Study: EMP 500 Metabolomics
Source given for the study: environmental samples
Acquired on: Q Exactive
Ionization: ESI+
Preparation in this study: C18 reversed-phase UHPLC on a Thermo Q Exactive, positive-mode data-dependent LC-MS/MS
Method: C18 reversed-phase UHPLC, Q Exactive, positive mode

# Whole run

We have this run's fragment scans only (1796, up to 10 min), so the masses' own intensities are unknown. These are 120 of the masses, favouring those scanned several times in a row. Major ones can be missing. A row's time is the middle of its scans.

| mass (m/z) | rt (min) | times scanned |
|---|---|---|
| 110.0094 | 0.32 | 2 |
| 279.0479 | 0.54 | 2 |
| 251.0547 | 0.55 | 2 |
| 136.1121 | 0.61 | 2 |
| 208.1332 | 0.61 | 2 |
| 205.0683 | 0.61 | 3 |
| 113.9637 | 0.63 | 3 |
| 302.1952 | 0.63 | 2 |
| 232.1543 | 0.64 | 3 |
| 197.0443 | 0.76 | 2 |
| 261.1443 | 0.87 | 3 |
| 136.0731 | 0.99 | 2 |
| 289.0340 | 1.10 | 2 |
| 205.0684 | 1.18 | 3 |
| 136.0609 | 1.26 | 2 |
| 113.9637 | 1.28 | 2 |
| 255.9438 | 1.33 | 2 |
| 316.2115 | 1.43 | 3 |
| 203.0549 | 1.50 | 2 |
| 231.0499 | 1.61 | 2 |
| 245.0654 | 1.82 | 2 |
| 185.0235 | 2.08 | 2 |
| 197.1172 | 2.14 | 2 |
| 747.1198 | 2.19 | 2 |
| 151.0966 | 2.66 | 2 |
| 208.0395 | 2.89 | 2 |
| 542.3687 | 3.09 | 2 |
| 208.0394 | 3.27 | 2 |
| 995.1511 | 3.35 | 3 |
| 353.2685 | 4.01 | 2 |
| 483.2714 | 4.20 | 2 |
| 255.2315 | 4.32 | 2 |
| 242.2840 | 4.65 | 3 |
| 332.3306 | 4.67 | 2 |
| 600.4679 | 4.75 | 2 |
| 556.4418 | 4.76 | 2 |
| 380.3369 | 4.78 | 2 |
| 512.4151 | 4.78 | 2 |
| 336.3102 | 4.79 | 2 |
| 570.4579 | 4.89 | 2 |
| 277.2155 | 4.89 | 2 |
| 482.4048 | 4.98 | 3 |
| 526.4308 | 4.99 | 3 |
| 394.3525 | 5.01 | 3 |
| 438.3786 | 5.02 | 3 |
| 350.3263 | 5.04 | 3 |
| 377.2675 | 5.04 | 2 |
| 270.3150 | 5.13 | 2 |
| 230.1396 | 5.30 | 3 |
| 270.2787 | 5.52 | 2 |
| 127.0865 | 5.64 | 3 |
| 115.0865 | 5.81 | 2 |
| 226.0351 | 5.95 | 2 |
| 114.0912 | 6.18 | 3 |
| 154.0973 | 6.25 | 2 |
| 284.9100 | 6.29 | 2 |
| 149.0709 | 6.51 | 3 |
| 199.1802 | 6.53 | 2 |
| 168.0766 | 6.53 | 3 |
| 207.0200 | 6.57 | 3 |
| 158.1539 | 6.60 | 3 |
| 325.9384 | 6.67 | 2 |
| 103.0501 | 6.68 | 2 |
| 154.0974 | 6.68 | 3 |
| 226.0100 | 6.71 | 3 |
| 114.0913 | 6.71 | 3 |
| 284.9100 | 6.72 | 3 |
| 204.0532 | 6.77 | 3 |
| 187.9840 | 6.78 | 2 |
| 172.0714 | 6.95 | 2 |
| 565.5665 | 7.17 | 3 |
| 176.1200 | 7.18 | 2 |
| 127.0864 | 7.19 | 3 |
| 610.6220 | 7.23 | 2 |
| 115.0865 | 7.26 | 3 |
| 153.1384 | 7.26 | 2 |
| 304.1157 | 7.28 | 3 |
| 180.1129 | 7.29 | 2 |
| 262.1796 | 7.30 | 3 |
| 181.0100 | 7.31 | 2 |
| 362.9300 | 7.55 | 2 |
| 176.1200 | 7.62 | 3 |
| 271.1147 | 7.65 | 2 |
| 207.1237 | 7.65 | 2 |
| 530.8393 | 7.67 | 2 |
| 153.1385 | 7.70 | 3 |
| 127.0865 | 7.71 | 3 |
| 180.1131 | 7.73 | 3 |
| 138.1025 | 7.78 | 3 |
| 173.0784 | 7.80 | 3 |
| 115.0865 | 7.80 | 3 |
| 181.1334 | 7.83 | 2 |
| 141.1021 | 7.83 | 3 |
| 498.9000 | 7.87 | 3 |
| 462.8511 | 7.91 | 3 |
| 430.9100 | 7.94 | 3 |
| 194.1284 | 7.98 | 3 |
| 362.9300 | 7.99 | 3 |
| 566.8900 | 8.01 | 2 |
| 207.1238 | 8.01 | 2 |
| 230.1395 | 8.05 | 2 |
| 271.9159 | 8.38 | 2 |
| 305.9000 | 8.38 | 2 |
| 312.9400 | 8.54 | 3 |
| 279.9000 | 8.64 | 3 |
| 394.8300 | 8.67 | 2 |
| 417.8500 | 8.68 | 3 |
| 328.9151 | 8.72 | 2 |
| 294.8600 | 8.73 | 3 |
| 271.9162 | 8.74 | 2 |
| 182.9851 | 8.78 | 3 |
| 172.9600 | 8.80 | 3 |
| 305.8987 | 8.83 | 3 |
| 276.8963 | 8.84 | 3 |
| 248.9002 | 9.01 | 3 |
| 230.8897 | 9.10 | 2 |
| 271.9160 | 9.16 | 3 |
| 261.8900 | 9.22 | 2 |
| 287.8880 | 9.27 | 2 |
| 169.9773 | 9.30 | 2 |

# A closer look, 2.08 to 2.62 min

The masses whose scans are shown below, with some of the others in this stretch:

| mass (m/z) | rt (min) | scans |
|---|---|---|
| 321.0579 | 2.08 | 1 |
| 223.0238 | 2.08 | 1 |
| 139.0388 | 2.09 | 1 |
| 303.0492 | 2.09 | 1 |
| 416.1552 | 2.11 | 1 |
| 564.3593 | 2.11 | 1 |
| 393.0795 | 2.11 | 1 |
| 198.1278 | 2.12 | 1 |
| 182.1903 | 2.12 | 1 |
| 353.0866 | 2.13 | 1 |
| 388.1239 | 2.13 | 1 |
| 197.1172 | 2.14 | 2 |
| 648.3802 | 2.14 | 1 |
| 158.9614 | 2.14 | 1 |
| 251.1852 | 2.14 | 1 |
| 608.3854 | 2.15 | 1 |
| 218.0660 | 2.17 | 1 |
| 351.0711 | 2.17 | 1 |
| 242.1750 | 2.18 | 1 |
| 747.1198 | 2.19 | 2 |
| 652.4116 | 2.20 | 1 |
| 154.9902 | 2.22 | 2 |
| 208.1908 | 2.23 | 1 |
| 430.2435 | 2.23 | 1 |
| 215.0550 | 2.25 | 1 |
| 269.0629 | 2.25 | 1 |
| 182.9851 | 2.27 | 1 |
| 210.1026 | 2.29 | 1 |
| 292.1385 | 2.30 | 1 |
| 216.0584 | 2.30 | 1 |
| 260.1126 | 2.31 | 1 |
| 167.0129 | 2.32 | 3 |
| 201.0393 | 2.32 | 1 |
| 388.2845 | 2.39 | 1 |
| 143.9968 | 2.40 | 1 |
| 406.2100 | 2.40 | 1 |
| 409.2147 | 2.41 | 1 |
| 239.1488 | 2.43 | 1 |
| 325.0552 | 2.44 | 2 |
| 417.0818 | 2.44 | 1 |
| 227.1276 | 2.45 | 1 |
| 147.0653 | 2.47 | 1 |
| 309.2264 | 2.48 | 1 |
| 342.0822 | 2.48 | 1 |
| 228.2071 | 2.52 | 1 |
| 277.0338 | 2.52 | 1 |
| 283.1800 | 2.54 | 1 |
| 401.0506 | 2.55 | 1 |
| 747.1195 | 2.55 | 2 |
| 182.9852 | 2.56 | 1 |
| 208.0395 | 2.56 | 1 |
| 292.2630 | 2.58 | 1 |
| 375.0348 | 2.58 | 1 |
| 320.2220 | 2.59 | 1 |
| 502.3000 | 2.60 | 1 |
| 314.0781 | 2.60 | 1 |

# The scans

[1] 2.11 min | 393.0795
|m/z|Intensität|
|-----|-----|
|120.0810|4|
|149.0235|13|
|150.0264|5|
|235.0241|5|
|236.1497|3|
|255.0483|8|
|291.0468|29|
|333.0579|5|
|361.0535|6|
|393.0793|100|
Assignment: Formula candidates: C12H18N4O9P+ 0.40. Neutral losses: CH4O to 361.0535, C2H4O2 to 333.0579. Fragments with one fitting formula: 120.0810 C8H10N+.

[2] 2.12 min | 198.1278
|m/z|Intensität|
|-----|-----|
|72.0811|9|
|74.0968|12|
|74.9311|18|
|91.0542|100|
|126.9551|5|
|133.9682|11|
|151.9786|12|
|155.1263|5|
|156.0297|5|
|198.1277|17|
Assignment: Composition C14H16N+; not identified further. This scan alone may not settle the call.
Peak formulas, by exact mass:
72.0811 C4H10N+ loss of C10H6
91.0542 C7H7+ loss of C7H9N
198.1277 precursor

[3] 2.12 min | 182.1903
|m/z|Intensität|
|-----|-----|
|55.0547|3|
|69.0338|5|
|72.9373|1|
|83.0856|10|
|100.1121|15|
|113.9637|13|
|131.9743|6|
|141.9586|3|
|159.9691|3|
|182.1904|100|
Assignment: Best ion formula, uncertain: C12H24N+.

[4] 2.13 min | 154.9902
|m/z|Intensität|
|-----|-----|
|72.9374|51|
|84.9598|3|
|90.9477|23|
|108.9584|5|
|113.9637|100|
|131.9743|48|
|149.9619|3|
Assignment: Reads as inorganic or metal-containing ion.

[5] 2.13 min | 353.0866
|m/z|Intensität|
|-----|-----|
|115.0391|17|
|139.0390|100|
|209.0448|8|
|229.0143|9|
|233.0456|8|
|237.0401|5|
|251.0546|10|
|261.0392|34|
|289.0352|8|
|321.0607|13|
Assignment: Best ion formula, uncertain: C16H17O9+.
Peak formulas, by exact mass:
115.0391 C5H7O3+
139.0390 C7H7O3+
209.0448 C10H9O5+ loss of C6H8O4
233.0456 C12H9O5+ loss of C4H8O4
237.0401 C11H9O6+ loss of C5H8O3
251.0546 C12H11O6+ loss of C4H6O3
261.0392 C13H9O6+ loss of C3H8O3
289.0352 C14H9O7+
321.0607 C15H13O8+ loss of CH4O

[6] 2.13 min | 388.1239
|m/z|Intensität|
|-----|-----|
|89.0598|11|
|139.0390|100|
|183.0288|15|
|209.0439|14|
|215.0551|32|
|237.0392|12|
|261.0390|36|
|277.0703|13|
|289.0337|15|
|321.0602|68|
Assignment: Ion C16H22NO10+, likely [M+NH4]+ of C16H18O10; structure open.
Peak formulas, by exact mass:
89.0598 C4H9O2+
139.0390 C7H7O3+
183.0288 C8H7O5+
209.0439 C10H9O5+ loss of C6H13NO5
215.0551 C9H11O6+ loss of C7H11NO4
237.0392 C11H9O6+ loss of C5H13NO4
261.0390 C13H9O6+
277.0703 C14H13O6+
289.0337 C14H9O7+
321.0602 C15H13O8+
Possible structures for C16H18O10 [M+NH4]+ (probability):
COC(=O)C1=C(O)C(C(=O)OC)C2C(C(=O)OC)=C(O)C(C(=O)OC)C12 0.22
not listed 0.78

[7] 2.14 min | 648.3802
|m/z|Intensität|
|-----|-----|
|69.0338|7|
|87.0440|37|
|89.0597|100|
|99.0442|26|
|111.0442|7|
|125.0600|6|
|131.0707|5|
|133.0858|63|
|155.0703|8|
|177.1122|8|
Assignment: Ion C28H58NO15+, likely [M+NH4]+ of C28H54O15; structure open.
Peak formulas, by exact mass:
69.0338 C4H5O+
87.0440 C4H7O2+
89.0597 C4H9O2+
99.0442 C5H7O2+
111.0442 C6H7O2+
125.0600 C7H9O2+
131.0707 C6H11O3+
133.0858 C6H13O3+
155.0703 C8H11O3+
177.1122 C8H17O4+
Possible structures for C28H54O15 [M+NH4]+ (probability):
OCCOCCOCCOCCOCCOCCOC1COC2C(OCCOCCOCCOCCOCCO)COC12 (in silico) 0.14
not listed 0.86

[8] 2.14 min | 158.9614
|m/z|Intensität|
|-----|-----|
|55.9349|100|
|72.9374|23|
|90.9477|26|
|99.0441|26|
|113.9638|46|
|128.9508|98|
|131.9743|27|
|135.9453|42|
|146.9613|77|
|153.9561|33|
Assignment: Reads as salt cluster ion.

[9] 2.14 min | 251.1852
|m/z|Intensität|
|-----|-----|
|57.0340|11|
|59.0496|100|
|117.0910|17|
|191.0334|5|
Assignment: Tentatively Tetrapropylene glycol, CC(O)COC(C)COC(C)COC(C)CO (C12H26O5, [M+H]+). Class: Organooxygen compounds.
Peak formulas, by exact mass:
57.0340 C3H5O+
59.0496 C3H7O+ loss of C9H20O4
117.0910 C6H13O2+ loss of C6H14O3
Possible structures for C12H26O5 [M+H]+ (probability):
Tetrapropylene glycol, CC(O)COC(C)COC(C)COC(C)CO 0.52
CC(O)COCC(C)OC(C)COCC(C)O 0.07
1-[2-[2-(2-hydroxypropoxy)propoxy]propoxy]propan-2-ol, CC(O)COCC(C)OCC(C)OCC(C)O 0.06
3-[3-[3-(3-hydroxypropoxy)propoxy]propoxy]propan-1-ol, OCCCOCCCOCCCOCCCO 0.04
not listed 0.31

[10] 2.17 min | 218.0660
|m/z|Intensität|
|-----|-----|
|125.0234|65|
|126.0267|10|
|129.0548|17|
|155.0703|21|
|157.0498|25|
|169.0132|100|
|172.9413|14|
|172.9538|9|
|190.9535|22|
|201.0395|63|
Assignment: Ion C8H12NO6+, likely [M+NH4]+ of C8H8O6; structure open.
Peak formulas, by exact mass:
125.0234 C6H5O3+ loss of C2H7NO3
129.0548 C6H9O3+ loss of C2H3NO3
157.0498 C7H9O4+ loss of CH3NO2
169.0132 C7H5O5+
201.0395 C8H9O6+ loss of NH3

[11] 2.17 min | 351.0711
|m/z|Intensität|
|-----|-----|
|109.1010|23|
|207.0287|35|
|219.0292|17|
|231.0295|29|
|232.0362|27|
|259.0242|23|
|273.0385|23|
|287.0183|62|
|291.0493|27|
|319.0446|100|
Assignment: Ion C16H15O9+, likely [M+H]+ of C16H14O9; structure open.
Peak formulas, by exact mass:
207.0287 C10H7O5+ loss of C6H8O4
219.0292 C11H7O5+ loss of C5H8O4
231.0295 C12H7O5+ loss of C4H8O4
232.0362 C12H8O5+•
259.0242 C13H7O6+ loss of C3H8O3
273.0385 C14H9O6+ loss of C2H6O3
291.0493 C14H11O7+ loss of C2H4O2
319.0446 C15H11O8+ loss of CH4O

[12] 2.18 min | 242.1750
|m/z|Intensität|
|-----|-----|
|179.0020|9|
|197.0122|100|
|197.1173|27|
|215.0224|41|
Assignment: Best ion formula, uncertain: C13H24NO3+. This scan alone may not settle the call. Some main peaks are unassigned, so the spectrum may be mixed.

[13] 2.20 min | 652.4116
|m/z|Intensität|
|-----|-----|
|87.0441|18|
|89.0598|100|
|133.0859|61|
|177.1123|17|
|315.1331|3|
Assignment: Likely HO-PEG14-OH, OCCOCCOCCOCCOCCOCCOCCOCCOCCOCCOCCOCCOCCOCCO (C28H58O15, [M+NH4]+). Class: Organooxygen compounds.
Peak formulas, by exact mass:
87.0441 C4H7O2+
89.0598 C4H9O2+
133.0859 C6H13O3+
177.1123 C8H17O4+
Possible structures for C28H58O15 [M+NH4]+ (probability):
HO-PEG14-OH, OCCOCCOCCOCCOCCOCCOCCOCCOCCOCCOCCOCCOCCOCCO 0.86
not listed 0.14

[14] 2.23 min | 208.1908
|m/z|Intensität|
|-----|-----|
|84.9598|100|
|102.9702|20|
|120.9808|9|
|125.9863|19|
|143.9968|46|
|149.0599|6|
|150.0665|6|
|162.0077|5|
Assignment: Best ion formula, uncertain: C10H26NO3+. The call may need more than this one scan. Some main peaks are unassigned, so the spectrum may be mixed.

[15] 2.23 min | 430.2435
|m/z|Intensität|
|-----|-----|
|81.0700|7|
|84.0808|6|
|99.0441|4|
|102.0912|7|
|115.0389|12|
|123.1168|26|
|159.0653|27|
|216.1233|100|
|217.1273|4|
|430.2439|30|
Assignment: Likely COC(=O)CCC(=O)OCCN1C(C)(C)CC(OC(=O)CCC(=O)OC)CC1(C)C (C21H35NO8, [M+H]+). Class: Carboxylic acids and derivatives.
Peak formulas, by exact mass:
81.0700 C6H9+
84.0808 C5H10N+ tetrahydropyridinium (piperidine type)
99.0441 C5H7O2+
102.0912 C5H12NO+
115.0389 C5H7O3+
123.1168 C9H15+
159.0653 C7H11O4+
216.1233 C10H18NO4+
430.2439 precursor
Possible structures for C21H35NO8 [M+H]+ (probability):
COC(=O)CCC(=O)OCCN1C(C)(C)CC(OC(=O)CCC(=O)OC)CC1(C)C 0.78
not listed 0.22

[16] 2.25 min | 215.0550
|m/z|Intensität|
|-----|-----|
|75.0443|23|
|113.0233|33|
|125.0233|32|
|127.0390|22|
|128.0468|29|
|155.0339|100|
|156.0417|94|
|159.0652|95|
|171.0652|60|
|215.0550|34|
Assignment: Ion C9H11O6+, likely [M+H]+ of C9H10O6; structure open.
Peak formulas, by exact mass:
75.0443 C3H7O2+ loss of C6H4O4
113.0233 C5H5O3+ loss of C4H6O3
125.0233 C6H5O3+ loss of C3H6O3
127.0390 C6H7O3+ loss of C3H4O3
155.0339 C7H7O4+ loss of C2H4O2
156.0417 C7H8O4+•
159.0652 C7H11O4+ loss of C2O2
171.0652 C8H11O4+ loss of CO2
215.0550 precursor

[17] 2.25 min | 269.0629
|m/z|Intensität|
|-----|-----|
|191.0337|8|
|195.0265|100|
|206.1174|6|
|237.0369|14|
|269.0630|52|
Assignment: Best ion formula, uncertain: C10H14NaO7+.
Peak formulas, by exact mass:
191.0337 C10H7O4+
195.0265 C7H8NaO5+ loss of C3H6O2
237.0369 C9H10NaO6+ loss of CH4O
269.0630 precursor

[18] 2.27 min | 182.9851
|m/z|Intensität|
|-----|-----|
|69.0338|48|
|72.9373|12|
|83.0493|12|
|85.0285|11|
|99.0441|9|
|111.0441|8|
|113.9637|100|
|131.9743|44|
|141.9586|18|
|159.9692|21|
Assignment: Reads as inorganic or metal-containing ion.

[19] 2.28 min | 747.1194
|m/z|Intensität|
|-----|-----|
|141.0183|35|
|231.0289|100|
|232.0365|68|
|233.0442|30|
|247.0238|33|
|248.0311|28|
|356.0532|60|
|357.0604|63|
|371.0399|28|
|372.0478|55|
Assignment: Best ion formula, uncertain: C36H27O18+. Class: Tannins.
Peak formulas, by exact mass:
141.0183 C6H5O4+
231.0289 C12H7O5+
232.0365 C12H8O5+•
233.0442 C12H9O5+
247.0238 C12H7O6+
248.0311 C12H8O6+•
356.0532 C18H12O8+•
357.0604 C18H13O8+
371.0399 C18H11O9+
372.0478 C18H12O9+•

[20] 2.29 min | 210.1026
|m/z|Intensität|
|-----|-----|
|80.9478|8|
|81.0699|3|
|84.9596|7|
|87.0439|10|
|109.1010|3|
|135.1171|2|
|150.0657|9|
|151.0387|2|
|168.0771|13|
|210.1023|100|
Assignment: Fragments with one fitting formula: 109.1010 C8H13+, 81.0699 C6H9+.

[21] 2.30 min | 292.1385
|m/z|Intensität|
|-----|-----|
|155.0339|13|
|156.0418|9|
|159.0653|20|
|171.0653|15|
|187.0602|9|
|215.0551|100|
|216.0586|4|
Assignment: Ion C12H22NO7+, likely [M+NH4]+ of C12H18O7; structure open.
Peak formulas, by exact mass:
155.0339 C7H7O4+
159.0653 C7H11O4+ loss of C5H11NO3
171.0653 C8H11O4+ loss of C4H11NO3
187.0602 C8H11O5+ loss of C4H11NO2
215.0551 C9H11O6+

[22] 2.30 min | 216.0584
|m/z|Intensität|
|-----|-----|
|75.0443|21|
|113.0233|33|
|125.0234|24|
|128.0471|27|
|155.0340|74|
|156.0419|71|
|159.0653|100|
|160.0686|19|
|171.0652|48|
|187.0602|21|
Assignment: Ion C9H11O6+, likely [M+H]+ of C9H10O6; structure open. What was isolated is the M+1 isotope of that ion.

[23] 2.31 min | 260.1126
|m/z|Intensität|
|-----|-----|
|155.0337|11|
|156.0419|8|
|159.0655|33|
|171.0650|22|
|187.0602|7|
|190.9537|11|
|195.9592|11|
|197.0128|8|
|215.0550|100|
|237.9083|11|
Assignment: Best ion formula, uncertain: C11H18NO6+.
Peak formulas, by exact mass:
155.0337 C7H7O4+ loss of C4H11NO2
159.0655 C7H11O4+ loss of C4H7NO2
171.0650 C8H11O4+ loss of C3H7NO2
187.0602 C8H11O5+ loss of C3H7NO
215.0550 C9H11O6+ loss of C2H7N

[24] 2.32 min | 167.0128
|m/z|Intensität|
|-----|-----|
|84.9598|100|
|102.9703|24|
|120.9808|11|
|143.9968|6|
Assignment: Reads as inorganic or metal-containing ion.

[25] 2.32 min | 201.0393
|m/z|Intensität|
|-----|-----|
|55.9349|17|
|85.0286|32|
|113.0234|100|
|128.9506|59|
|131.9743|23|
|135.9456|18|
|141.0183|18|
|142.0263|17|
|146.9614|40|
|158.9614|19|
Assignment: Best ion formula, uncertain: C8H9O6+.

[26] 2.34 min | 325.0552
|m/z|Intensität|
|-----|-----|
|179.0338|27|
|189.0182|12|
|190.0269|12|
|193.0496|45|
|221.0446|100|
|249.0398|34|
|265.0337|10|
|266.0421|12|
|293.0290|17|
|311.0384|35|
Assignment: Composition C14H13O9+; not identified further.
Peak formulas, by exact mass:
179.0338 C9H7O4+ loss of C5H6O5
190.0269 C10H6O4+•
193.0496 C10H9O4+ loss of C4H4O5
221.0446 C11H9O5+ loss of C3H4O4
249.0398 C12H9O6+ loss of C2H4O3
265.0337 C12H9O7+ loss of C2H4O2
266.0421 C12H10O7+•
293.0290 C13H9O8+ loss of CH4O
311.0384 C13H11O9+ loss of CH2

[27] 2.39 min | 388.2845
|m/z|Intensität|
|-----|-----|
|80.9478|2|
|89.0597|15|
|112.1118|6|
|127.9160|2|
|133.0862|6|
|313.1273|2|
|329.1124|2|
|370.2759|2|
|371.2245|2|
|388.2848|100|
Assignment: Composition C24H38NO3+; not identified further. This scan alone may not settle the call.
Peak formulas, by exact mass:
112.1118 C7H14N+
370.2759 C24H36NO2+ loss of H2O
388.2848 precursor

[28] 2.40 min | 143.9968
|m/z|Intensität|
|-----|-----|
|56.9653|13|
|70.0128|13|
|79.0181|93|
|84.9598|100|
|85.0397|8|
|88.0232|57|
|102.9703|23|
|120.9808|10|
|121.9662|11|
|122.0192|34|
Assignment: Fragments with one fitting formula: 79.0181 C5H3O+.

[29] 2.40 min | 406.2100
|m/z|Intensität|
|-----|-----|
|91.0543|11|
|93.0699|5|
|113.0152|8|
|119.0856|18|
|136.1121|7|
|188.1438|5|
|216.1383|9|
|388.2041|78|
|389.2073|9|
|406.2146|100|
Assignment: Fragments with one fitting formula: 136.1121 C9H14N+, 119.0856 C9H11+, 93.0699 C7H9+, 91.0543 C7H7+.

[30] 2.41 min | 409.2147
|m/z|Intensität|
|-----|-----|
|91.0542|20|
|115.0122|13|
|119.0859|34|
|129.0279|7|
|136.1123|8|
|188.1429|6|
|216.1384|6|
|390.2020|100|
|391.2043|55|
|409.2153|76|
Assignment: Neutral losses: H2O to 391.2043. Fragments with one fitting formula: 136.1123 C9H14N+, 119.0859 C9H11+, 91.0542 C7H7+. Commonly read as 91.0542 (benzyl or tropylium), though other structures fit.

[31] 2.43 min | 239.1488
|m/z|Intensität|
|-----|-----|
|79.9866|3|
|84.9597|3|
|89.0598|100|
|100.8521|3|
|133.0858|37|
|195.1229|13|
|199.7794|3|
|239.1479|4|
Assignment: Likely pentaethylene glycol, OCCOCCOCCOCCOCCO or a close isomer (C10H22O6, [M+H]+). Class: Organooxygen compounds.
Peak formulas, by exact mass:
89.0598 C4H9O2+ loss of C6H14O4
133.0858 C6H13O3+ loss of C4H10O3
195.1229 C8H19O5+ loss of C2H4O
239.1479 precursor
Possible structures for C10H22O6 [M+H]+ (probability):
pentaethylene glycol, OCCOCCOCCOCCOCCO 0.42
not listed 0.58

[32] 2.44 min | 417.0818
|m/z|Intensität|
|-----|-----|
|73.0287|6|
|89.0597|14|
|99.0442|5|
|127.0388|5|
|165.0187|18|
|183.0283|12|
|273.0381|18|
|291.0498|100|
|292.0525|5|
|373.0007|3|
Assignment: Ion C20H17O10+, likely [M+H]+ of C20H16O10; structure open.
Peak formulas, by exact mass:
73.0287 C3H5O2+
89.0597 C4H9O2+
99.0442 C5H7O2+
127.0388 C6H7O3+
165.0187 C8H5O4+
183.0283 C8H7O5+
273.0381 C14H9O6+ loss of C6H8O4
291.0498 C14H11O7+ loss of C6H6O3

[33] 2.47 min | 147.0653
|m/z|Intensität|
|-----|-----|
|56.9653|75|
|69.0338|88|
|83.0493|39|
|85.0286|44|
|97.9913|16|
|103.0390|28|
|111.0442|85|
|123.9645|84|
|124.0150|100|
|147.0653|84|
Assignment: Composition C6H11O4+; not identified further.
Peak formulas, by exact mass:
69.0338 C4H5O+ loss of C2H6O3
83.0493 C5H7O+ loss of CH2O2 + H2O
85.0286 C4H5O2+ loss of C2H6O2
103.0390 C4H7O3+ loss of C2H4O
111.0442 C6H7O2+ loss of 2 H2O
147.0653 precursor
Possible structures (probability):
Isosorbide, OC1COC2C(O)COC12 as [M+H]+ 0.21
1,5-anhydro-glucitol, OCC1OCC(O)C(O)C1O as [M+H-H2O]+ 0.08
Arabino-2-deoxyhexose, OCC1OC(O)CC(O)C1O as [M+H-H2O]+ 0.07
2-[(1R)-1,2-dihydroxyethyl]oxolane-3,4-diol, OCC(O)C1OCC(O)C1O as [M+H-H2O]+ 0.05
5-[(1R)-1,2-dihydroxyethyl]oxolane-2,4-diol, OCC(O)C1OC(O)CC1O as [M+H-H2O]+ 0.03
not listed 0.56

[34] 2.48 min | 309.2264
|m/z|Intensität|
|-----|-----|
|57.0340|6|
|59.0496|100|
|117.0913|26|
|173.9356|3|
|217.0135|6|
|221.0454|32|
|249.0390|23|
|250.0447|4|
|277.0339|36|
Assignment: Ion C15H33O6+, likely [M+H]+ of C15H32O6; structure open. Class: Organooxygen compounds. This scan alone may not settle the call.
Peak formulas, by exact mass:
57.0340 C3H5O+
59.0496 C3H7O+
117.0913 C6H13O2+ loss of C9H20O4
Possible structures for C15H32O6 [M+H]+ (probability):
PPG (5), CC(O)COC(C)COC(C)COC(C)COC(C)CO 0.27
CC(O)COCC(C)OC(C)COCC(C)OC(C)CO 0.04
CC(O)COC(C)COCC(C)OCC(C)OCC(C)O 0.03
not listed 0.66

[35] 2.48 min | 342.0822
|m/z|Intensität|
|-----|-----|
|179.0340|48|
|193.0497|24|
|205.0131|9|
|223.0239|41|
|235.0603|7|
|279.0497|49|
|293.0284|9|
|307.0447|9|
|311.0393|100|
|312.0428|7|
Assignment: Ion C14H16NO9+, likely [M+NH4]+ of C14H12O9; structure open.
Peak formulas, by exact mass:
179.0340 C9H7O4+ loss of C5H9NO5
193.0497 C10H9O4+ loss of C4H7NO5
223.0239 C10H7O6+ loss of C4H9NO3
235.0603 C12H11O5+ loss of C2H5NO4
279.0497 C13H11O7+ loss of CH5NO2
293.0284 C13H9O8+
307.0447 C14H11O8+ loss of H2O + NH3
311.0393 C13H11O9+ loss of CH5N

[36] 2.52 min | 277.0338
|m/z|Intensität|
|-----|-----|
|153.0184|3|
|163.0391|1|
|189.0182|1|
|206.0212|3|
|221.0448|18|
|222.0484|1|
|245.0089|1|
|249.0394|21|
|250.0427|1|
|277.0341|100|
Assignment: Best ion formula, uncertain: C13H9O7+.
Peak formulas, by exact mass:
153.0184 C7H5O4+ loss of C6H4O3
163.0391 C9H7O3+ loss of C4H2O4
206.0212 C10H6O5+•
221.0448 C11H9O5+ loss of C2O2
249.0394 C12H9O6+ loss of CO
277.0341 precursor

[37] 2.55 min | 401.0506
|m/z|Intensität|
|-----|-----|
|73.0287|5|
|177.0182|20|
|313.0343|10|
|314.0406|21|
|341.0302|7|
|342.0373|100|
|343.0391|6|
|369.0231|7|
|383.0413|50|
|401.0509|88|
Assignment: Ion C19H13O10+, likely [M+H]+ of C19H12O10; structure open.
Peak formulas, by exact mass:
73.0287 C3H5O2+
177.0182 C9H5O4+
313.0343 C16H9O7+ loss of C3H4O3
314.0406 C16H10O7+•
341.0302 C17H9O8+ loss of C2H4O2
342.0373 C17H10O8+•
383.0413 C19H11O9+ loss of H2O
401.0509 precursor
Possible structures for C19H12O10 [M+H]+ (probability):
Kynapcin-28, COC(=O)c1oc2cc(O)c(O)cc2c1-c1c(C(=O)O)oc2cc(O)c(O)cc12 0.21
not listed 0.79

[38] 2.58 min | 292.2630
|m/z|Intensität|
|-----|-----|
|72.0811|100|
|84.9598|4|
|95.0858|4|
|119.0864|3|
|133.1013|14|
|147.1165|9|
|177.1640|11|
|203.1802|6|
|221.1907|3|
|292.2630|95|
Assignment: Composition C19H34NO+; not identified further.
Peak formulas, by exact mass:
72.0811 C4H10N+
133.1013 C10H13+ loss of C9H21NO
147.1165 C11H15+ loss of C8H19NO
177.1640 C13H21+ loss of C6H13NO
203.1802 C15H23+ loss of C4H11NO
292.2630 precursor

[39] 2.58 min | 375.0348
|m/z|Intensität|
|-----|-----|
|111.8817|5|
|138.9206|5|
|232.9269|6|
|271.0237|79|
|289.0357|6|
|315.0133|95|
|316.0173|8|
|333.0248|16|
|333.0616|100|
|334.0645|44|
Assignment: Neutral losses: C2H2O to 333.0248, C2H4O2 to 315.0133.

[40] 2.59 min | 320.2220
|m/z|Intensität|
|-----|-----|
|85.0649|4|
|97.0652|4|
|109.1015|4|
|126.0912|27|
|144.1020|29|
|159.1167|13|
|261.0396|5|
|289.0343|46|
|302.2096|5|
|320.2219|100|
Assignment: Best ion formula, uncertain: C19H30NO3+.
Peak formulas, by exact mass:
85.0649 C5H9O+
97.0652 C6H9O+
109.1015 C8H13+
126.0912 C7H12NO+ loss of C12H18O2
144.1020 C7H14NO2+ loss of C12H16O
159.1167 C12H15+ loss of C7H15NO3
320.2219 precursor

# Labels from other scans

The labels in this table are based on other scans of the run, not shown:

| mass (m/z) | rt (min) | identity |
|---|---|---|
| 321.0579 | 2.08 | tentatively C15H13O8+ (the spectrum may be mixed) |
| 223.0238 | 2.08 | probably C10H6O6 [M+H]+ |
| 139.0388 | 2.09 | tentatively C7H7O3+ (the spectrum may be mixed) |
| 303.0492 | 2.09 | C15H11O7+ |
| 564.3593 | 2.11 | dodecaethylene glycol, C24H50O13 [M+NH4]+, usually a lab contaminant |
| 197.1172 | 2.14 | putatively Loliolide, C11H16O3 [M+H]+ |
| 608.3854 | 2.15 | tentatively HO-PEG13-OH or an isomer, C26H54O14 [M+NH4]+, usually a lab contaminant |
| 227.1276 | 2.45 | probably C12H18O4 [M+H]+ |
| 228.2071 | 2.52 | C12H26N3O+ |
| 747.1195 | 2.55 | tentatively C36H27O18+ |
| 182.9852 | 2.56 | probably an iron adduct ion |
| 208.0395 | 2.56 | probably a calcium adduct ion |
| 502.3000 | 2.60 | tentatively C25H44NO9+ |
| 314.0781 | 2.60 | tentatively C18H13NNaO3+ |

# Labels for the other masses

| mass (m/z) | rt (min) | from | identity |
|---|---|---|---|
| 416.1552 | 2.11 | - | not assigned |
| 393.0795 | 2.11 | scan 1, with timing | probably [M+Na]+ of the molecule that gives 388.1239 (C16H18O10) |
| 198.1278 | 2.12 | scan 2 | probably C14H16N+ |
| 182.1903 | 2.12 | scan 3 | tentatively C12H24N+ |
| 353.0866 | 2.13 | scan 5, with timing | probably [M+H-H2O]+ of the molecule that gives 388.1239 (C16H18O10) |
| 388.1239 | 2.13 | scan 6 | probably C16H18O10 [M+NH4]+ |
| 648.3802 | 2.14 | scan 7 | probably C28H54O15 [M+NH4]+, in a PEG-type series, so probably a contaminant |
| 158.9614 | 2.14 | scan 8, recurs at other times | probably a salt cluster ion (perhaps background, or a peak's tail) |
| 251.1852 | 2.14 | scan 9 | tentatively Tetrapropylene glycol, C12H26O5 [M+H]+, usually a lab contaminant |
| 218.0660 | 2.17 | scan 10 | probably C8H8O6 [M+NH4]+ |
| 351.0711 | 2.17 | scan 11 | probably C16H14O9 [M+H]+ |
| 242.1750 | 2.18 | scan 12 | tentatively C13H24NO3+ (the spectrum may be mixed) |
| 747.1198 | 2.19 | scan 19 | tentatively C36H27O18+ |
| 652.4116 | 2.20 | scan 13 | likely HO-PEG14-OH, C28H58O15 [M+NH4]+, usually a lab contaminant |
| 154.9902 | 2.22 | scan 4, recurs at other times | probably an inorganic or metal-containing ion (perhaps background, or a peak's tail) |
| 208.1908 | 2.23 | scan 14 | tentatively C10H26NO3+ (the spectrum may be mixed) |
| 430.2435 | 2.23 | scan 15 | likely COC(=O)CCC(=O)OCCN1C(C)(C)CC(OC(=O)CCC(=O)OC)CC1(C)C, C21H35NO8 [M+H]+, usually a lab contaminant |
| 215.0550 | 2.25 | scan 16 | probably C9H10O6 [M+H]+ |
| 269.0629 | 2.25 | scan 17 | tentatively C10H14NaO7+ |
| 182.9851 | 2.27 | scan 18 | probably an inorganic or metal-containing ion |
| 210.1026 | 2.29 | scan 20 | not assigned |
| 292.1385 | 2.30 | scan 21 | probably C12H18O7 [M+NH4]+ |
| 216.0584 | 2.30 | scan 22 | perhaps an isotope peak of C9H11O6+ |
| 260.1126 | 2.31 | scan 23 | tentatively C11H18NO6+ |
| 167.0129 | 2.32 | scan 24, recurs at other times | probably an inorganic or metal-containing ion (perhaps background, or a peak's tail) |
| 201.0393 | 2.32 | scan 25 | tentatively C8H9O6+ |
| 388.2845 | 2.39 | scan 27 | probably C24H38NO3+ |
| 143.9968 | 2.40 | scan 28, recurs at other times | not assigned (perhaps background, or a peak's tail) |
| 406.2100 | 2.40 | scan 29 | not assigned |
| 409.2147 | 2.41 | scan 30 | not assigned |
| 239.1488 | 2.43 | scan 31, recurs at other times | likely pentaethylene glycol or an isomer, C10H22O6 [M+H]+, usually a lab contaminant (perhaps background, or a peak's tail) |
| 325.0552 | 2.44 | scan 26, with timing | probably [M+H]+ of the molecule that gives 342.0822 (C14H12O9) |
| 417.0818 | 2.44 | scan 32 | probably C20H16O10 [M+H]+ |
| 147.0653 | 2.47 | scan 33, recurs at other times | C6H11O4+ (perhaps background, or a peak's tail) |
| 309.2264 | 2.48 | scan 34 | probably C15H32O6 [M+H]+ |
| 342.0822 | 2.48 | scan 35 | probably C14H12O9 [M+NH4]+ |
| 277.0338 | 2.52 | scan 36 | tentatively C13H9O7+ |
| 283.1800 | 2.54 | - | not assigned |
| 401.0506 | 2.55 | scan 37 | probably C19H12O10 [M+H]+ |
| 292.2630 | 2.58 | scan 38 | C19H34NO+ |
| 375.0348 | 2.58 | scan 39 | not assigned |
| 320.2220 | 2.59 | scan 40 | tentatively C19H30NO3+ |

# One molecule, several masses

- At 2.13 min, 3 masses probably come from one molecule, C16H18O10: 388.1239 [M+NH4]+, 393.0795 [M+Na]+ and 353.0866 [M+H-H2O]+.
- At 2.48 min, 2 masses probably come from one molecule, C14H12O9: 342.0822 [M+NH4]+ and 325.0552 [M+H]+.